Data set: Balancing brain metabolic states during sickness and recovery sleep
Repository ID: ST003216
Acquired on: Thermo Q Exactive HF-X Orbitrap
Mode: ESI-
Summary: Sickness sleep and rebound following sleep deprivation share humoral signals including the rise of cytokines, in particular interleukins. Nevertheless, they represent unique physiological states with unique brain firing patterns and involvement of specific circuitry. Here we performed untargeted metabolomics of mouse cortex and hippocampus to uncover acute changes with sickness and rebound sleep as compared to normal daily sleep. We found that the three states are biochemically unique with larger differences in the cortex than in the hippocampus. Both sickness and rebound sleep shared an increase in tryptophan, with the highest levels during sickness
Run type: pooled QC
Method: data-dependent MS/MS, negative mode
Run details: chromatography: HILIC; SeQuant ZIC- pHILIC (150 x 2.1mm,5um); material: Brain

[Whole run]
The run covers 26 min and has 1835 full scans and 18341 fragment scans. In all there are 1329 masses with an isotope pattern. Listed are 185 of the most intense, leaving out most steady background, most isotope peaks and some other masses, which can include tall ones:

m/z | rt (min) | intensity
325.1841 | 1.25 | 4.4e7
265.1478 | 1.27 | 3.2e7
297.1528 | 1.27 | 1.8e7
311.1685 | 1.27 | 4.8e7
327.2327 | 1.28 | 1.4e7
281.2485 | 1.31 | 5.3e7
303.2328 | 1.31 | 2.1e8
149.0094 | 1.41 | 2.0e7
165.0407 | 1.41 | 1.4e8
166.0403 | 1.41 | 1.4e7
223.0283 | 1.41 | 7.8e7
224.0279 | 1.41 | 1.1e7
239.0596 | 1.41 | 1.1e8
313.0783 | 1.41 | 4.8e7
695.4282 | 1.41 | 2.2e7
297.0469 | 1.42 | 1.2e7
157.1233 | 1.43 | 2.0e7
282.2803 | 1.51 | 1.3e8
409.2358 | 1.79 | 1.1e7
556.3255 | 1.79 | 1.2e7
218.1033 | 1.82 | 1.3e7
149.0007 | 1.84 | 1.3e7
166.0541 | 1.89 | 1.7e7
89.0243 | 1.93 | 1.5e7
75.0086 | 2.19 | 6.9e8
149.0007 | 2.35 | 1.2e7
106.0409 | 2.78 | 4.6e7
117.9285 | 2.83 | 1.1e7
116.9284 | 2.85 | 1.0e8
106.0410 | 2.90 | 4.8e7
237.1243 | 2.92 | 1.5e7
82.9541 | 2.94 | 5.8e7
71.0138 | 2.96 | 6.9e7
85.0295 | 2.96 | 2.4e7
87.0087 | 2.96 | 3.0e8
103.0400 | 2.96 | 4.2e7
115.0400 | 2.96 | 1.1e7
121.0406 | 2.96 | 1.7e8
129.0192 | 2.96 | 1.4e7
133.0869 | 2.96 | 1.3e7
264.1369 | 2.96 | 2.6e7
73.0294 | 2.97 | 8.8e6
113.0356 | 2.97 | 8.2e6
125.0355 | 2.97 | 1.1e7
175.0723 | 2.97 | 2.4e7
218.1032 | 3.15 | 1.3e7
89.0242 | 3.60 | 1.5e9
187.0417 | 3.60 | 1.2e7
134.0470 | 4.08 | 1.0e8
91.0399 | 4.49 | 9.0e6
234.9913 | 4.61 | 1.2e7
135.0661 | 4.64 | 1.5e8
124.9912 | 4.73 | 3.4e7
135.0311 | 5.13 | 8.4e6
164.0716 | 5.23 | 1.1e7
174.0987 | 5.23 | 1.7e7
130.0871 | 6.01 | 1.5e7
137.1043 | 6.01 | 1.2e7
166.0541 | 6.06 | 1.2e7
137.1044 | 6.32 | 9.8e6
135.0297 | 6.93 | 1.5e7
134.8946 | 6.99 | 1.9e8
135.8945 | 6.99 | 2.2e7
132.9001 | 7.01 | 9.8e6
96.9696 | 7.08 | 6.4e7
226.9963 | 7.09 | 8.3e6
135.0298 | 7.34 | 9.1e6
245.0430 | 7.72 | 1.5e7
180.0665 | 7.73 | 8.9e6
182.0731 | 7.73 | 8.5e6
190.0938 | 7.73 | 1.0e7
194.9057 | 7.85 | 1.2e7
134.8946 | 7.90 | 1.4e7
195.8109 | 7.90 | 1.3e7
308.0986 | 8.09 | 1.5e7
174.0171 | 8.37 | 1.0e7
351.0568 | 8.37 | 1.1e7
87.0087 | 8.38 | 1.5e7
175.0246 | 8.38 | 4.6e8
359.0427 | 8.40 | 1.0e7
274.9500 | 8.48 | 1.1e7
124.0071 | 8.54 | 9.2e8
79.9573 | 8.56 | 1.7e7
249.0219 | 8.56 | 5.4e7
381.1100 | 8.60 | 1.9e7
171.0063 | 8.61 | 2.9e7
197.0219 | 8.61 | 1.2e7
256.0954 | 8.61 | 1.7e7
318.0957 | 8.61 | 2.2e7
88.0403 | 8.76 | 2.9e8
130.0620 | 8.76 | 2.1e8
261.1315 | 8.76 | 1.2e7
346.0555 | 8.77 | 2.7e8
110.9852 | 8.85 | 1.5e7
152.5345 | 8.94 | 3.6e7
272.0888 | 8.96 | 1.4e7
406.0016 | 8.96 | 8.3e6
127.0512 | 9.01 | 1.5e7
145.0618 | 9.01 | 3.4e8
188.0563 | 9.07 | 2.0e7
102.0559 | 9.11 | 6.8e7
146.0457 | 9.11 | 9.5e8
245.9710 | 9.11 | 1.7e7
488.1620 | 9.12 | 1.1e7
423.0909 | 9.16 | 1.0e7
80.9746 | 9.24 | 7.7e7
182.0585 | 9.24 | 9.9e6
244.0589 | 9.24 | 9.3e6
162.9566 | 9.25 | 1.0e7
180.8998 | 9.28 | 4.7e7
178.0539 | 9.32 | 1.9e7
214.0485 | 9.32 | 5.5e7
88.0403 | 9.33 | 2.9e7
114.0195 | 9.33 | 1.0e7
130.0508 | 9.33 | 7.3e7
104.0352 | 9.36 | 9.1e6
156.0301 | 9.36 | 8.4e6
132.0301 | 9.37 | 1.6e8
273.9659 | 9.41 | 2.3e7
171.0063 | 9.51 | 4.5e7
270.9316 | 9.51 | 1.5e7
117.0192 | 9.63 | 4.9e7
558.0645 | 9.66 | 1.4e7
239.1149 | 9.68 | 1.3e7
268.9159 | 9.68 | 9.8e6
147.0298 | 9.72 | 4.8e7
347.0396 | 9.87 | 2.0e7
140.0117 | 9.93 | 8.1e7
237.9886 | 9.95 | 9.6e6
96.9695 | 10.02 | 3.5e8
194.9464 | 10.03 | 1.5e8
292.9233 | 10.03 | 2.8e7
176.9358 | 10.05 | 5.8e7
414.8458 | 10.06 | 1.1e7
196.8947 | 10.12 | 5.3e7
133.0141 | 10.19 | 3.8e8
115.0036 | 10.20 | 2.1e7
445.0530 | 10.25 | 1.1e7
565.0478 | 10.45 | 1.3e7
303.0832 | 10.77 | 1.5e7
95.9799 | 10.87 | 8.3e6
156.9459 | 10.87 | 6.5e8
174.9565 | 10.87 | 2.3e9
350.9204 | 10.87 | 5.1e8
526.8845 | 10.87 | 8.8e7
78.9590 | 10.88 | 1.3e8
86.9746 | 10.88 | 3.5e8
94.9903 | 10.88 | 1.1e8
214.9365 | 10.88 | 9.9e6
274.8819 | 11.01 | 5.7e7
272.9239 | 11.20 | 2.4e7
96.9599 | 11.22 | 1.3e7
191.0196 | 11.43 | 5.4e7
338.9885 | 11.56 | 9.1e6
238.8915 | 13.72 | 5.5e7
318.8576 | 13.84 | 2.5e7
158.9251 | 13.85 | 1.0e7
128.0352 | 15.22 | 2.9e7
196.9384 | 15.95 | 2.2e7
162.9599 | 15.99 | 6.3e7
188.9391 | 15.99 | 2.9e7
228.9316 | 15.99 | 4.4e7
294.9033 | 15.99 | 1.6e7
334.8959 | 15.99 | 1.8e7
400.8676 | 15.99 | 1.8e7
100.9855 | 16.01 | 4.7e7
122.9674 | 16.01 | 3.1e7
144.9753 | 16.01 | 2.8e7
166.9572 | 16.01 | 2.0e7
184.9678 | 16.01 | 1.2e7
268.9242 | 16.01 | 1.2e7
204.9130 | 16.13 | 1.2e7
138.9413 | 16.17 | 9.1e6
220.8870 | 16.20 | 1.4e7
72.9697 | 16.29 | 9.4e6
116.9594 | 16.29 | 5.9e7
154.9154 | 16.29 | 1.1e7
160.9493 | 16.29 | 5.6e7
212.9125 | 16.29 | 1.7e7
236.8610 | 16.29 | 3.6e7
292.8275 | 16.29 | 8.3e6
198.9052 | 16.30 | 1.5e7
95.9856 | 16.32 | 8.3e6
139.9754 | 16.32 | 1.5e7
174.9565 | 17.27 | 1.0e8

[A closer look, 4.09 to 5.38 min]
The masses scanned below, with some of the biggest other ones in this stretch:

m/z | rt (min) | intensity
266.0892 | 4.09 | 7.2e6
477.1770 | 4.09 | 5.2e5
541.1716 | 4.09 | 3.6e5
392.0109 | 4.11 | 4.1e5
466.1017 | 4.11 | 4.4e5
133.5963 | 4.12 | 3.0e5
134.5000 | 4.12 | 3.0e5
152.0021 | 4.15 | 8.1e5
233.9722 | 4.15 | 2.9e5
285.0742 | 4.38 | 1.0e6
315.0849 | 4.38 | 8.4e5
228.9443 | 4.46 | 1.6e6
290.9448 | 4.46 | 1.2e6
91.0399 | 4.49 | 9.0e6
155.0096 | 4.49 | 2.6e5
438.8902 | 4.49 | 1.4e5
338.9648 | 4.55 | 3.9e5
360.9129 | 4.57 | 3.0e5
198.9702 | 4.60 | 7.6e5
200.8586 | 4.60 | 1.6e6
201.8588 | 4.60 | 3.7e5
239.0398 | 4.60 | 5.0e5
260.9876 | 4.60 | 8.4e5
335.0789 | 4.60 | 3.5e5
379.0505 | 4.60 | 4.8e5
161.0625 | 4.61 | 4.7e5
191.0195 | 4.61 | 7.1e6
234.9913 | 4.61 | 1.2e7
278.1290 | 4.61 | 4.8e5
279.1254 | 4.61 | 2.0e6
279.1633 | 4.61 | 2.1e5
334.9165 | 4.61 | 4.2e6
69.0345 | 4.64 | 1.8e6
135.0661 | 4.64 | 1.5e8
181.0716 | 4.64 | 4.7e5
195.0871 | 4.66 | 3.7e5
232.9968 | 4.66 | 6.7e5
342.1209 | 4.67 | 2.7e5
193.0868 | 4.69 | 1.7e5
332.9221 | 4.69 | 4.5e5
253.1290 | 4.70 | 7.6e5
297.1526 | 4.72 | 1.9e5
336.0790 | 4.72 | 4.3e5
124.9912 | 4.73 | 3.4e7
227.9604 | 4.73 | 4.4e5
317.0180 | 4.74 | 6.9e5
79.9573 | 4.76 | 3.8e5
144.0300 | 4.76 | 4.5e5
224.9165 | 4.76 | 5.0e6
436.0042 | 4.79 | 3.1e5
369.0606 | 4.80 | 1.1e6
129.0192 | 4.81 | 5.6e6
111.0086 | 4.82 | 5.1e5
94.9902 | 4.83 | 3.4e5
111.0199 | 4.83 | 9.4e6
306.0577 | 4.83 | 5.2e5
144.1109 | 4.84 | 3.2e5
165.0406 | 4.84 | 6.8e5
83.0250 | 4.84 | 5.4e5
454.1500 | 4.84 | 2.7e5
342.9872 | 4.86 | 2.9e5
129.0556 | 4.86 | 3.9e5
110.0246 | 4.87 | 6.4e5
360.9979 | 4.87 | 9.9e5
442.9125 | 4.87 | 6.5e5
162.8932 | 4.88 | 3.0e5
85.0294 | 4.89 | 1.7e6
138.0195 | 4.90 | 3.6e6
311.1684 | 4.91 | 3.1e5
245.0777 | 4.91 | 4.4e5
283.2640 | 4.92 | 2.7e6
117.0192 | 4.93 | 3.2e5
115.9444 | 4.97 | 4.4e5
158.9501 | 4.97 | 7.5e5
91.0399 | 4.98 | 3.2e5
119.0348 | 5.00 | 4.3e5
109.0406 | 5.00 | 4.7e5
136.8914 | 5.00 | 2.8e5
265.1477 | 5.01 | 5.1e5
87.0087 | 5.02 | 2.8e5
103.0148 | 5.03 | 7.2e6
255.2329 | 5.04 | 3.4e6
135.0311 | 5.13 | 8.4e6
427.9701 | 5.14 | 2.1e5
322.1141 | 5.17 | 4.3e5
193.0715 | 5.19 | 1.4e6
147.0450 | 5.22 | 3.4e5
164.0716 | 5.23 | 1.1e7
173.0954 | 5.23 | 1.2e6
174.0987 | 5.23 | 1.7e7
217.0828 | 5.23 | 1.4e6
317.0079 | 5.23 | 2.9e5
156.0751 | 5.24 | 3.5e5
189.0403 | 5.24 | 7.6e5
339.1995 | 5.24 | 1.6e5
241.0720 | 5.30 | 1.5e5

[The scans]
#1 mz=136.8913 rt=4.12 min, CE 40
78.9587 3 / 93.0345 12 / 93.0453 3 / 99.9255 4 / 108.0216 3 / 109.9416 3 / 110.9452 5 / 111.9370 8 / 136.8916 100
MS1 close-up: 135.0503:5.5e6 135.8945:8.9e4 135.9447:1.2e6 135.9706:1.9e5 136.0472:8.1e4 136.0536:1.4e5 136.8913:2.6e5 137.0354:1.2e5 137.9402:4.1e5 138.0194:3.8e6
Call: Formula: undetermined. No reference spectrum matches. The spectrum may be mixed.

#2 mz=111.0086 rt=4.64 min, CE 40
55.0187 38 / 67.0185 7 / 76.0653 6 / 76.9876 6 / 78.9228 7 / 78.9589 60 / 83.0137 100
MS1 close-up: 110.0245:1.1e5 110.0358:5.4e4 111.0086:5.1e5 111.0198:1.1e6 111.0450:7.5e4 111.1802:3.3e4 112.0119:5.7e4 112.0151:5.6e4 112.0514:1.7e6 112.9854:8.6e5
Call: Ion C5H3O3-, likely [M-H]- of C5H4O3; structure open.
Peak formulas, by exact mass:
  55.0187: C3H3O- (C2O2 lost)
  67.0185: C4H3O- (CO2 lost)
  83.0137: C4H3O2- (CO lost)

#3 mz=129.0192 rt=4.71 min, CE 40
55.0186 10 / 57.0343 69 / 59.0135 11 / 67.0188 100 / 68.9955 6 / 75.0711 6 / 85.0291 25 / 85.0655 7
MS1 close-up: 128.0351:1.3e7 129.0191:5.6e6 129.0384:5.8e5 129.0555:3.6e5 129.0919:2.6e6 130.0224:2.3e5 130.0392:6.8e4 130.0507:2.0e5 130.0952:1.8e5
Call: The ion is C5H5O4-.
Peak formulas, by exact mass:
  55.0186: C3H3O- (C2H2O3 lost)
  57.0343: C3H5O- (C2O3 lost)
  59.0135: C2H3O2- (C3H2O2 lost)
  67.0188: C4H3O- (CH2O3 lost)
  85.0291: C4H5O2- (CO2 lost)

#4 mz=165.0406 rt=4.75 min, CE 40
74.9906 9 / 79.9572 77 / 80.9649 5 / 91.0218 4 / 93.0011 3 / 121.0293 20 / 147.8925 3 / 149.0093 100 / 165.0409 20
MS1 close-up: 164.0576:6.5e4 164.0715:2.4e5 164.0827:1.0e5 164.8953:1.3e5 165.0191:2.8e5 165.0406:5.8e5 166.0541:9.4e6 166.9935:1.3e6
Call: Ion formula probably C5H9O6-. This spectrum alone may not be enough to confirm it.
Peak formulas, by exact mass:
  149.0093: C4H5O6- (CH4 lost)
  165.0409: precursor

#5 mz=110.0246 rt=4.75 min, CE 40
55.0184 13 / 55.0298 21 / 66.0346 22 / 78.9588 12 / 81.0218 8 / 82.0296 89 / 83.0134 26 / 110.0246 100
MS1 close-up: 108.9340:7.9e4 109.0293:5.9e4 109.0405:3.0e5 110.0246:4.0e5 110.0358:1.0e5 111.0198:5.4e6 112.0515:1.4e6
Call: The ion is C5H4NO2-.
Peak formulas, by exact mass:
  55.0184: C3H3O- (C2HNO lost)
  66.0346: C4H4N- (CO2 lost)
  82.0296: C4H4NO- (CO lost)
  83.0134: C4H3O2- (HCN lost)
  110.0246: precursor

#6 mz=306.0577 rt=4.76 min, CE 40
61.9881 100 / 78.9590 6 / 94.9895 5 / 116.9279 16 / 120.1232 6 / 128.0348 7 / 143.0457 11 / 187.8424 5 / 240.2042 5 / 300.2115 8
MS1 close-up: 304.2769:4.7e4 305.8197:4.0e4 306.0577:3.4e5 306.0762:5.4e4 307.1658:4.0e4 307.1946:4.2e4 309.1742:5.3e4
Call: Fragments with one fitting formula: 143.0457 C5H7N2O3-, 128.0348 C5H6NO3-. Ranked ion formulas (unconfirmed): C9H12N3O9- 0.41. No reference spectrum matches.

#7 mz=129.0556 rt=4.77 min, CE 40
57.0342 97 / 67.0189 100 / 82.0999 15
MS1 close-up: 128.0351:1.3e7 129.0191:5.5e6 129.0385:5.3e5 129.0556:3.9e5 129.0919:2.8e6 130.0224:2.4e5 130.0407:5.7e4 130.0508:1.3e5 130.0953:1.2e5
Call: The ion is C6H9O3-.
Peak formulas, by exact mass:
  57.0342: C3H5O- (C3H4O2 lost)
  67.0189: C4H3O- (C2H6O2 lost)

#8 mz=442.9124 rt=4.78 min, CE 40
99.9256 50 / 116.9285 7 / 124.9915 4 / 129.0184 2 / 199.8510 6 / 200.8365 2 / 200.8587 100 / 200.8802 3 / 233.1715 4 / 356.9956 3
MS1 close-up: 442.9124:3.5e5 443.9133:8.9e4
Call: Reads as inorganic or metal-containing ion.

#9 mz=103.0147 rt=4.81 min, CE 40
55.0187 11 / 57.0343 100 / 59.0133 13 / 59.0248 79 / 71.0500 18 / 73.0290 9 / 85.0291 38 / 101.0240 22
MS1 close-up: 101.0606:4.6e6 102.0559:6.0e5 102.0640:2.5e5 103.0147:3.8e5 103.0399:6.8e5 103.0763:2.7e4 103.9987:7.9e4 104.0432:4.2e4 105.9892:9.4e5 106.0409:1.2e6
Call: Ion C2H3N2O3-, likely [M-H]- of C2H4N2O3; structure open. Much of the strong signal is not assigned to this ion. The spectrum may be mixed.

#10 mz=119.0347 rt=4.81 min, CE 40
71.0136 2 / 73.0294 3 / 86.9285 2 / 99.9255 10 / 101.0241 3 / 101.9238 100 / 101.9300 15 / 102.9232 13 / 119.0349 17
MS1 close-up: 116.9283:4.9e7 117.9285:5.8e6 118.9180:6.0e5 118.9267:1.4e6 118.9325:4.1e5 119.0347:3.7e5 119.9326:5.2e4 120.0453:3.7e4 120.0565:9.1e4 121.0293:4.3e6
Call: Reads as inorganic or metal-containing ion. The spectrum may be mixed.

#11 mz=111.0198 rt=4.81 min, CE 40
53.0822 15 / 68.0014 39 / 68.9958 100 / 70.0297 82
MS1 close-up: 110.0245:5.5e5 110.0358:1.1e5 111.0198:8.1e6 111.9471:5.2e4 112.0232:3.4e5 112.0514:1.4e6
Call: Ion C4H3N2O2-, likely [M-H]- of C4H4N2O2; structure open. Much of the strong signal is not assigned to this ion.

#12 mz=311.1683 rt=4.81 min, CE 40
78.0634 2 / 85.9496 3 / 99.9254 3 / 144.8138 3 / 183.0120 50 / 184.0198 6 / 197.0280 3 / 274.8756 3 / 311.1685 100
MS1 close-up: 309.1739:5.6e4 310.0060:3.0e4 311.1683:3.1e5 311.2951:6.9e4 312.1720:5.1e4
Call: Ion C17H27O3S-, likely [M-H]- of C17H28O3S; structure open.
Peak formulas, by exact mass:
  183.0120: C8H7O3S-
  184.0198: C8H8O3S-•
  197.0280: C9H9O3S-
  311.1685: precursor
Ranked candidates for C17H28O3S [M-H]-:
  4-undecan-3-ylbenzenesulfonic acid, CCCCCCCCC(CC)c1ccc(S(=O)(=O)O)cc1 0.13
  4-undecan-6-ylbenzenesulfonic acid, CCCCCC(CCCCC)c1ccc(S(=O)(=O)O)cc1 0.11
  C11-LAS, CCCCCCC(CCCC)c1ccc(S(=O)(=O)O)cc1 0.07
  4-undecan-2-ylbenzenesulfonic acid, CCCCCCCCCC(C)c1ccc(S(=O)(=O)O)cc1 0.07
  not listed 0.62

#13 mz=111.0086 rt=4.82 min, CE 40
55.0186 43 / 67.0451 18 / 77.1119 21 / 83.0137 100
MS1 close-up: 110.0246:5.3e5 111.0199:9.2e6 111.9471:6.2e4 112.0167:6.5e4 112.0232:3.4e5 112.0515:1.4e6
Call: Ion C5H3O3-, likely [M-H]- of C5H4O3; structure open.
Peak formulas, by exact mass:
  55.0186: C3H3O- (C2O2 lost)
  83.0137: C4H3O2- (CO lost)
Ranked candidates for C5H4O3 [M-H]-:
  3-hydroxy-2H-pyran-2-one, O=c1occcc1O 0.38
  3-Hydroxy-4H-pyran-4-one, O=c1ccocc1O 0.12
  4-hydroxyfuran-3-carbaldehyde, O=Cc1cocc1O 0.07
  not listed 0.43

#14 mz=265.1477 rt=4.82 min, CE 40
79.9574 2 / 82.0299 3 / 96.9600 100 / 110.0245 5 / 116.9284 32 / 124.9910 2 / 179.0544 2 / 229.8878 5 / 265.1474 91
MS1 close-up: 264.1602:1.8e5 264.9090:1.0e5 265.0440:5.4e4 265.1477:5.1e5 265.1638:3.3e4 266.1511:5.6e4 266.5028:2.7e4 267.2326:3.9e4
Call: Ion C12H25O4S-, likely [M-H]- of C12H26O4S; structure open. Class: Organic sulfuric acids and derivatives. This scan alone may not settle the call.
Peak formulas, by exact mass:
  96.9600: HO4S-
  265.1474: precursor

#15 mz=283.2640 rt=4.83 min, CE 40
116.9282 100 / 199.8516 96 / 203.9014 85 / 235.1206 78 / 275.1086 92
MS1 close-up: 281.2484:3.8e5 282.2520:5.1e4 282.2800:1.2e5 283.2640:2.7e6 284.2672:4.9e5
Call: The ion is C18H35O2-. Much of the strong signal is not assigned to this ion.

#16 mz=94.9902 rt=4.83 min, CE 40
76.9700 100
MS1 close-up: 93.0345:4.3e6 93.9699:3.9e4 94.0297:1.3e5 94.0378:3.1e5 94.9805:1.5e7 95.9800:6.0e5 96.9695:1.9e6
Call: Ion formula probably CH4O3P-. Much of the strong signal is not assigned to this ion. The spectrum may be mixed.

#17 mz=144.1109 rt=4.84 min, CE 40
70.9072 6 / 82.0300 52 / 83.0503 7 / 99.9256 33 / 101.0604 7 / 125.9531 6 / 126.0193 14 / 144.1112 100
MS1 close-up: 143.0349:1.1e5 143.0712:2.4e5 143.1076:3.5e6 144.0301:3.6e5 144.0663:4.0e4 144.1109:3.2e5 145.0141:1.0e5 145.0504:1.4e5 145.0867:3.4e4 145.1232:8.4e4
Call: Ion formula probably C8H15O2-. The selected precursor is its M+1 isotope peak. The spectrum may be mixed.

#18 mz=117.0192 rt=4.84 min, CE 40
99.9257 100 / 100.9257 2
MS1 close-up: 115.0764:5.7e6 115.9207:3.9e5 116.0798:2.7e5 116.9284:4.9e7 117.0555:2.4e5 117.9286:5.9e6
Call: The ion is C4H5O4-. The spectrum may be mixed.

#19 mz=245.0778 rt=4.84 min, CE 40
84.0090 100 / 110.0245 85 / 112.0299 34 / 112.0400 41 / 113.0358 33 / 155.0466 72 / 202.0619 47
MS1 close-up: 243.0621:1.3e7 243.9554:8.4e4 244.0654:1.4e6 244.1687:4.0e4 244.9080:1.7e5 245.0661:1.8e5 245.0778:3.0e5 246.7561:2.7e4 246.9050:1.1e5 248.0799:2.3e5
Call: [M-H]- of C9H14N2O6, probably 5,6-Dihydrouridine, O=C1CCN(C2OC(CO)C(O)C2O)C(=O)N1. The spectrum may be mixed.
Peak formulas, by exact mass:
  84.0090: C3H2NO2-
  110.0245: C5H4NO2-
  112.0400: C5H6NO2-
  113.0358: C4H5N2O2- (piece *N1CCC(=O)NC1=O)
  155.0466: C6H7N2O3- (C3H6O3 lost)
Ranked candidates for C9H14N2O6 [M-H]-:
  5,6-Dihydrouridine, O=C1CCN(C2OC(CO)C(O)C2O)C(=O)N1 0.76
  O=C1CCNC(=O)N1C1OC(CO)C(O)C1O 0.05
  NCc1cc(=O)n(C2OC(CO)C(O)C2O)o1 (in silico) 0.03
  not listed 0.16

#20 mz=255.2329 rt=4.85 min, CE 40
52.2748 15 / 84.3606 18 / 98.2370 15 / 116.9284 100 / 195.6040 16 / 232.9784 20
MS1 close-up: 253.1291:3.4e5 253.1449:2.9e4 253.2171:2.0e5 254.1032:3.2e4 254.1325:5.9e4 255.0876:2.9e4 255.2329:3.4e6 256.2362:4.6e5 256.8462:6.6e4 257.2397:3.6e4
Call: The ion is C16H31O2-. This scan alone may not settle the call. Much of the strong signal is not assigned to this ion.

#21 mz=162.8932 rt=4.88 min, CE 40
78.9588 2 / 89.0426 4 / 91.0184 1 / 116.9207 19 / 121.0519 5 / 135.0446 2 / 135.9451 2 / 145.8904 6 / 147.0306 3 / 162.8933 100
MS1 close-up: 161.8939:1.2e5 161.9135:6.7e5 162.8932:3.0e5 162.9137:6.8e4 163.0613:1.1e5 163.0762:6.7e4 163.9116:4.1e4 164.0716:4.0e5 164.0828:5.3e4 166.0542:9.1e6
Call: Formula: undetermined. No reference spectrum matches.

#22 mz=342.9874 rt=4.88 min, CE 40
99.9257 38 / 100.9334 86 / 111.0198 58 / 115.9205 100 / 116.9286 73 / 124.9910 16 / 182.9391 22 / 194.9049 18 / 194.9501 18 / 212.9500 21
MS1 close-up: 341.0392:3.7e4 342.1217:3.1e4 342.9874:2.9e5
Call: Reads as inorganic or metal-containing ion.

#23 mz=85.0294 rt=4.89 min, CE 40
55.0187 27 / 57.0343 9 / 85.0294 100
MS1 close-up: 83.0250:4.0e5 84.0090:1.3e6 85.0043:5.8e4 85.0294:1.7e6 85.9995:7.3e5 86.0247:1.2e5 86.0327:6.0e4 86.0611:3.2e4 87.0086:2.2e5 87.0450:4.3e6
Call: Ion C4H5O2-, likely [M-H]- of C4H6O2; structure open.
Peak formulas, by exact mass:
  55.0187: C3H3O- (CH2O lost)
  57.0343: C3H5O- (CO lost)
  85.0294: precursor
Ranked candidates for C4H6O2 [M-H]-:
  Methacrylic acid, C=C(C)C(=O)O 0.12
  1,4-Butynediol, OCC#CCO 0.12
  Crotonic acid, CC=CC(=O)O 0.12
  buta-2,3-diene-1,2-diol, C=C=C(O)CO 0.07
  Cyclopropane carboxylic acid, O=C(O)C1CC1 0.05
  not listed 0.52

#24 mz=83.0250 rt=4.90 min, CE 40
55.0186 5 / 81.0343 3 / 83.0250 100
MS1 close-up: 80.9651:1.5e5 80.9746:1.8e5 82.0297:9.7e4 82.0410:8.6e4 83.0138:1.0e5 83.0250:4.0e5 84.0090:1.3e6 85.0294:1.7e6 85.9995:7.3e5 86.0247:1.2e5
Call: Ion C3H3N2O-, likely [M-H]- of C3H4N2O; structure open.

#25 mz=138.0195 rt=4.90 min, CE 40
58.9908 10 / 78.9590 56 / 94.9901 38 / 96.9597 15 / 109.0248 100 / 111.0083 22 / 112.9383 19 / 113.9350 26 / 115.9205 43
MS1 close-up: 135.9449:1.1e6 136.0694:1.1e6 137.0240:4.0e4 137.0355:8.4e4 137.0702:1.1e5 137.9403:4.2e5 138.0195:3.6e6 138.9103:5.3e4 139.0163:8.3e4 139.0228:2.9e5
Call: Ion formula probably C6H4NO3-. This spectrum alone may not be enough to confirm it. Much of the strong signal is not assigned to this ion.

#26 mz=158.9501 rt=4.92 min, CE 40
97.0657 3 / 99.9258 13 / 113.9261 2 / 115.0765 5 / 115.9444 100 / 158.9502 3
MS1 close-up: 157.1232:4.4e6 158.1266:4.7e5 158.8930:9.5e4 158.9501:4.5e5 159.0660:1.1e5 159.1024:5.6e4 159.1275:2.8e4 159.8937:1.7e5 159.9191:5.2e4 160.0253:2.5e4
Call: Reads as inorganic or metal-containing ion.

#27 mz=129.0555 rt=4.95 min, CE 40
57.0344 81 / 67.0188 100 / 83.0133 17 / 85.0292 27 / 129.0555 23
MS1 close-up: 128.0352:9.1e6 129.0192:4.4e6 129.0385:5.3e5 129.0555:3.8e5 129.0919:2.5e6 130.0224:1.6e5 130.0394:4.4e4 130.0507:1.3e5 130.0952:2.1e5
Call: The ion is C6H9O3-.
Peak formulas, by exact mass:
  57.0344: C3H5O- (C3H4O2 lost)
  67.0188: C4H3O- (C2H6O2 lost)
  83.0133: C4H3O2- (C2H6O lost)
  85.0292: C4H5O2- (C2H4O lost)
  129.0555: precursor

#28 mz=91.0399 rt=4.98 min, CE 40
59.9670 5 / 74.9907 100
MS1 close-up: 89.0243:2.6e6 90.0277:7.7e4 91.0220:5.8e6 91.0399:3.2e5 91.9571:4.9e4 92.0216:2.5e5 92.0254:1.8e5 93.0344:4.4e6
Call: Ion formula probably C3H7O3-. This scan alone may not settle the call. Much of the strong signal is not assigned to this ion. The spectrum may be mixed.

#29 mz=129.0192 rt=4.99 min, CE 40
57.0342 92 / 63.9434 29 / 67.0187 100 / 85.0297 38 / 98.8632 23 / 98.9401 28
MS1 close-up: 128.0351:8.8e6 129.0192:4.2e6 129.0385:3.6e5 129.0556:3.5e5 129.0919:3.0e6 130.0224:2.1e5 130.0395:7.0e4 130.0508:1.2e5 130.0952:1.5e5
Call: The ion is C5H5O4-.
Peak formulas, by exact mass:
  57.0342: C3H5O- (C2O3 lost)
  67.0187: C4H3O- (CH2O3 lost)
  85.0297: C4H5O2- (CO2 lost)

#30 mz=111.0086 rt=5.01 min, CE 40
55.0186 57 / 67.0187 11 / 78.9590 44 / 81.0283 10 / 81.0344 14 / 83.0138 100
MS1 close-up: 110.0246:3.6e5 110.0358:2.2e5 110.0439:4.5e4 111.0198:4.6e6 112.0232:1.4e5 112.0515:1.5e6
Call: Ion C5H3O3-, likely [M-H]- of C5H4O3; structure open.
Peak formulas, by exact mass:
  55.0186: C3H3O- (C2O2 lost)
  67.0187: C4H3O- (CO2 lost)
  83.0138: C4H3O2- (CO lost)

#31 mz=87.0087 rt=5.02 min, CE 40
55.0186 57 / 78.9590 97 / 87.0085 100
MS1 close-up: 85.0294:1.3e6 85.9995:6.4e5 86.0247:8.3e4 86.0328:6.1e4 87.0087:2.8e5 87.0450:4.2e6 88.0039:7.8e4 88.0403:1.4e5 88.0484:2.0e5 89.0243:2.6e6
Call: Ion formula probably C3H3O3-. The spectrum may be mixed.

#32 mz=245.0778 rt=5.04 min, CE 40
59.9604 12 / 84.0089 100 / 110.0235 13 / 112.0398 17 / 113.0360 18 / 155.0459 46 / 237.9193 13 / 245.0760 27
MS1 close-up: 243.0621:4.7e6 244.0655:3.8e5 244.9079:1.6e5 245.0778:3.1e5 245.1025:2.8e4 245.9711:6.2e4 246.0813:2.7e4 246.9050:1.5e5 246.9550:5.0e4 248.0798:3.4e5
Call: Ion C9H13N2O6-, likely [M-H]- of C9H14N2O6; structure open.
Peak formulas, by exact mass:
  84.0089: C3H2NO2-
  112.0398: C5H6NO2-
  113.0360: C4H5N2O2-
  155.0459: C6H7N2O3- (C3H6O3 lost)
  245.0760: precursor
Ranked candidates for C9H14N2O6 [M-H]-:
  5,6-Dihydrouridine, O=C1CCN(C2OC(CO)C(O)C2O)C(=O)N1 0.15
  O=C1CN(C2CC(O)C(CO)O2)C(=O)NC1O 0.05
  not listed 0.80

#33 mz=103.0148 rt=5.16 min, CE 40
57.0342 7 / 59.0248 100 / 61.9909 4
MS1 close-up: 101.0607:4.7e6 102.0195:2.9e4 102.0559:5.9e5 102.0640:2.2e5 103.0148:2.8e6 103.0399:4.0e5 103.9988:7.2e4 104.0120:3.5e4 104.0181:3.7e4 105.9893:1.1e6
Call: Ion C2H3N2O3-, likely [M-H]- of C2H4N2O3; structure open.

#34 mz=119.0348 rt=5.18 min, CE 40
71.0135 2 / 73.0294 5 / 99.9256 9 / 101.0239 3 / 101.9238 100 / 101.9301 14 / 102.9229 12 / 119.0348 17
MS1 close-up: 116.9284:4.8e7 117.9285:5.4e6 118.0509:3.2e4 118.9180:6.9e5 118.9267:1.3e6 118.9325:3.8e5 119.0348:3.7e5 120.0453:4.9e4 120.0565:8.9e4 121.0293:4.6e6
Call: Reads as inorganic or metal-containing ion. The spectrum may be mixed.

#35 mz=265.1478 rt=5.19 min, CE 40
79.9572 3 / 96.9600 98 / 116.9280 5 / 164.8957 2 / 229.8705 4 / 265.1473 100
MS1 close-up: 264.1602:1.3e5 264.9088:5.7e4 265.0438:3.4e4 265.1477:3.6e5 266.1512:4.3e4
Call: Ion C12H25O4S-, likely [M-H]- of C12H26O4S; structure open. Class: Organic sulfuric acids and derivatives.
Peak formulas, by exact mass:
  96.9600: HO4S-
  265.1473: precursor

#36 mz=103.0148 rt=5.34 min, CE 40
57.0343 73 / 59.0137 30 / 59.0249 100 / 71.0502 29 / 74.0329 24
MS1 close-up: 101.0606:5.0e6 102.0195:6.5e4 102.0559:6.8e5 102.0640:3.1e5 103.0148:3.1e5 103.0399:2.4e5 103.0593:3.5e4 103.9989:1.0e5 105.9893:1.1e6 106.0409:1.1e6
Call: Ion C2H3N2O3-, likely [M-H]- of C2H4N2O3; structure open. The spectrum may be mixed.

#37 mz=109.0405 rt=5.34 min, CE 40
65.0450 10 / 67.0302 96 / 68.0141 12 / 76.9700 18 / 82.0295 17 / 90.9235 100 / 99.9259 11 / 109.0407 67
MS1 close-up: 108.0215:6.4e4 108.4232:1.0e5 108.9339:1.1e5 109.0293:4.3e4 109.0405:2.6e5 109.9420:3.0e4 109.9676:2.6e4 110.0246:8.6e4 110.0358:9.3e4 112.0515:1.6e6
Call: Ion C5H5N2O-, likely [M-H]- of C5H6N2O; structure open.

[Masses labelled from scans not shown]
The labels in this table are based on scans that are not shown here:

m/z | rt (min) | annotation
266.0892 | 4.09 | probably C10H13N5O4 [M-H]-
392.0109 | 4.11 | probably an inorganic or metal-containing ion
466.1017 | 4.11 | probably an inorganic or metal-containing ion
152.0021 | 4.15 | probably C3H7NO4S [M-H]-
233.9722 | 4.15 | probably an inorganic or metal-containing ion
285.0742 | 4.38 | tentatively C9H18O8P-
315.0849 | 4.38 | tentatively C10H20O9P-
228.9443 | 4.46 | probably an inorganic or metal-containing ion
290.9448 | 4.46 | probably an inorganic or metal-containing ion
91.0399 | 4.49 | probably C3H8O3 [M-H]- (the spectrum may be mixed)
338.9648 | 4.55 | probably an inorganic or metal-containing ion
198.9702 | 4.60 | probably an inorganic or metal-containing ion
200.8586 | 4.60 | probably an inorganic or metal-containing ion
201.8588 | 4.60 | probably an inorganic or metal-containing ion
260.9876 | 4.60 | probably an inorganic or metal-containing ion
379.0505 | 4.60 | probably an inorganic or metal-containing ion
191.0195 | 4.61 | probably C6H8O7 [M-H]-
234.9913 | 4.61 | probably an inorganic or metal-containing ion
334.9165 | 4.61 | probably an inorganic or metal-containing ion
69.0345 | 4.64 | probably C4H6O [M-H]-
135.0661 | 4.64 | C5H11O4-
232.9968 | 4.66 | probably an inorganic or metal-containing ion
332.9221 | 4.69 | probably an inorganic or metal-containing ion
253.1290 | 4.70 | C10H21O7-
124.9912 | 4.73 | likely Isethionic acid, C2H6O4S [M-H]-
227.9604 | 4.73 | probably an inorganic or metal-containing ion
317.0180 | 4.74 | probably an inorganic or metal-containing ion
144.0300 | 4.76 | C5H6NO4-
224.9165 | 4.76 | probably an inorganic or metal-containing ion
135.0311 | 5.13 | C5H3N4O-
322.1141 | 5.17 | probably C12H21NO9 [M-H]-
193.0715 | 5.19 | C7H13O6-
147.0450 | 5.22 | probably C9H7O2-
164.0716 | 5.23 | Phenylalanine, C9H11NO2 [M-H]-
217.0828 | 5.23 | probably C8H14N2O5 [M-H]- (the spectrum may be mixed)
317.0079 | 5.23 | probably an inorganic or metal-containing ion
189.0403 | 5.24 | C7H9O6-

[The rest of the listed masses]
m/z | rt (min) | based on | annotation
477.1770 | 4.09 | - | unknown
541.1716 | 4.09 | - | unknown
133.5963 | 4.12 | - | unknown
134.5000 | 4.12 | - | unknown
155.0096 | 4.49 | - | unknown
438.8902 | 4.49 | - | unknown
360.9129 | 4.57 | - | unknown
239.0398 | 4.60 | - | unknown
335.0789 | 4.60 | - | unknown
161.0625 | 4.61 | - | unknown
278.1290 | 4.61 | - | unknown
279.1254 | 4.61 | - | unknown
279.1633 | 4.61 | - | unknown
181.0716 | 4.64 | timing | probably [M+HCOO]- of the molecule that gives 135.0661 (C5H12O4)
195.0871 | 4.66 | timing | probably [M+CH3COO]- of the molecule that gives 135.0661 (C5H12O4)
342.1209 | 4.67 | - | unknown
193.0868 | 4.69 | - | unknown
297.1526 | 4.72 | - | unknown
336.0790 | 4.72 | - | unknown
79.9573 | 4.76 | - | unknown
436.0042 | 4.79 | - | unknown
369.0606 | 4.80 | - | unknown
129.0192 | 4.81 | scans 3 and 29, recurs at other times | C5H5O4- (perhaps background, or a peak's tail)
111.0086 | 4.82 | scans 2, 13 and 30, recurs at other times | probably C5H4O3 [M-H]- (perhaps background, or a peak's tail)
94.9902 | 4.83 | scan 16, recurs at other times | tentatively CH4O3P- (the spectrum may be mixed) (perhaps background, or a peak's tail)
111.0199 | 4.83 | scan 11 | probably C4H4N2O2 [M-H]- (the spectrum may be mixed)
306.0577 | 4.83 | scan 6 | unknown
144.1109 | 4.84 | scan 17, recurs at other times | perhaps an isotope peak of C8H15O2- (perhaps background, or a peak's tail)
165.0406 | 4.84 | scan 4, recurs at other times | tentatively C5H9O6- (perhaps background, or a peak's tail)
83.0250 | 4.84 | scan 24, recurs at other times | probably C3H4N2O [M-H]- (perhaps background, or a peak's tail)
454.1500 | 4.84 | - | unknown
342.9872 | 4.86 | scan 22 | probably an inorganic or metal-containing ion
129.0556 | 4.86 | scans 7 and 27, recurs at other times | C6H9O3- (perhaps background, or a peak's tail)
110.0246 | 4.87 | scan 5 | C5H4NO2-
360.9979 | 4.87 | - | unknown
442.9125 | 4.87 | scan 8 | probably an inorganic or metal-containing ion
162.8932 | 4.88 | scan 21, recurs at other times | unknown (perhaps background, or a peak's tail)
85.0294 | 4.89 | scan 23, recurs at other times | probably C4H6O2 [M-H]- (perhaps background, or a peak's tail)
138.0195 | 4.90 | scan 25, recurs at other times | tentatively C6H4NO3- (the spectrum may be mixed) (perhaps background, or a peak's tail)
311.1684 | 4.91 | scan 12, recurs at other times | probably C17H28O3S [M-H]- (perhaps background, or a peak's tail)
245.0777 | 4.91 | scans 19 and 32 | likely 5,6-Dihydrouridine, C9H14N2O6 [M-H]- (the spectrum may be mixed)
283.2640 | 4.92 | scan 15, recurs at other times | probably C18H35O2- (the spectrum may be mixed) (perhaps background, or a peak's tail)
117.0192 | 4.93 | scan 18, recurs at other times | probably C4H5O4- (the spectrum may be mixed) (perhaps background, or a peak's tail)
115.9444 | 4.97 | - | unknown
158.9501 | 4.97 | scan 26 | probably an inorganic or metal-containing ion
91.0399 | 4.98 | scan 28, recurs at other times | tentatively C3H7O3- (the spectrum may be mixed) (perhaps background, or a peak's tail)
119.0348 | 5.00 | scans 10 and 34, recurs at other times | probably an inorganic or metal-containing ion (perhaps background, or a peak's tail)
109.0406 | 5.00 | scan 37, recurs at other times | probably C5H6N2O [M-H]- (perhaps background, or a peak's tail)
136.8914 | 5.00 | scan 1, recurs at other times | unknown (perhaps background, or a peak's tail)
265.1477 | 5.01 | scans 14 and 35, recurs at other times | probably C12H26O4S [M-H]- (perhaps background, or a peak's tail)
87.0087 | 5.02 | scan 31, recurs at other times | tentatively C3H3O3- (the spectrum may be mixed) (perhaps background, or a peak's tail)
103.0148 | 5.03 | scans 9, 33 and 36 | probably C2H4N2O3 [M-H]- (the spectrum may be mixed)
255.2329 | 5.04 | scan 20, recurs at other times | probably C16H31O2- (the spectrum may be mixed) (perhaps background, or a peak's tail)
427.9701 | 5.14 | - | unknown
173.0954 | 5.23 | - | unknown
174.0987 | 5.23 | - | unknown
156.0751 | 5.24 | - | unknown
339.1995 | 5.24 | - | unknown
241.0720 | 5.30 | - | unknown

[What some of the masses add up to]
- At 4.64 min, 3 masses probably come from one molecule, C5H12O4: 135.0661 [M-H]-, 181.0716 [M+HCOO]- and 195.0871 [M+CH3COO]-.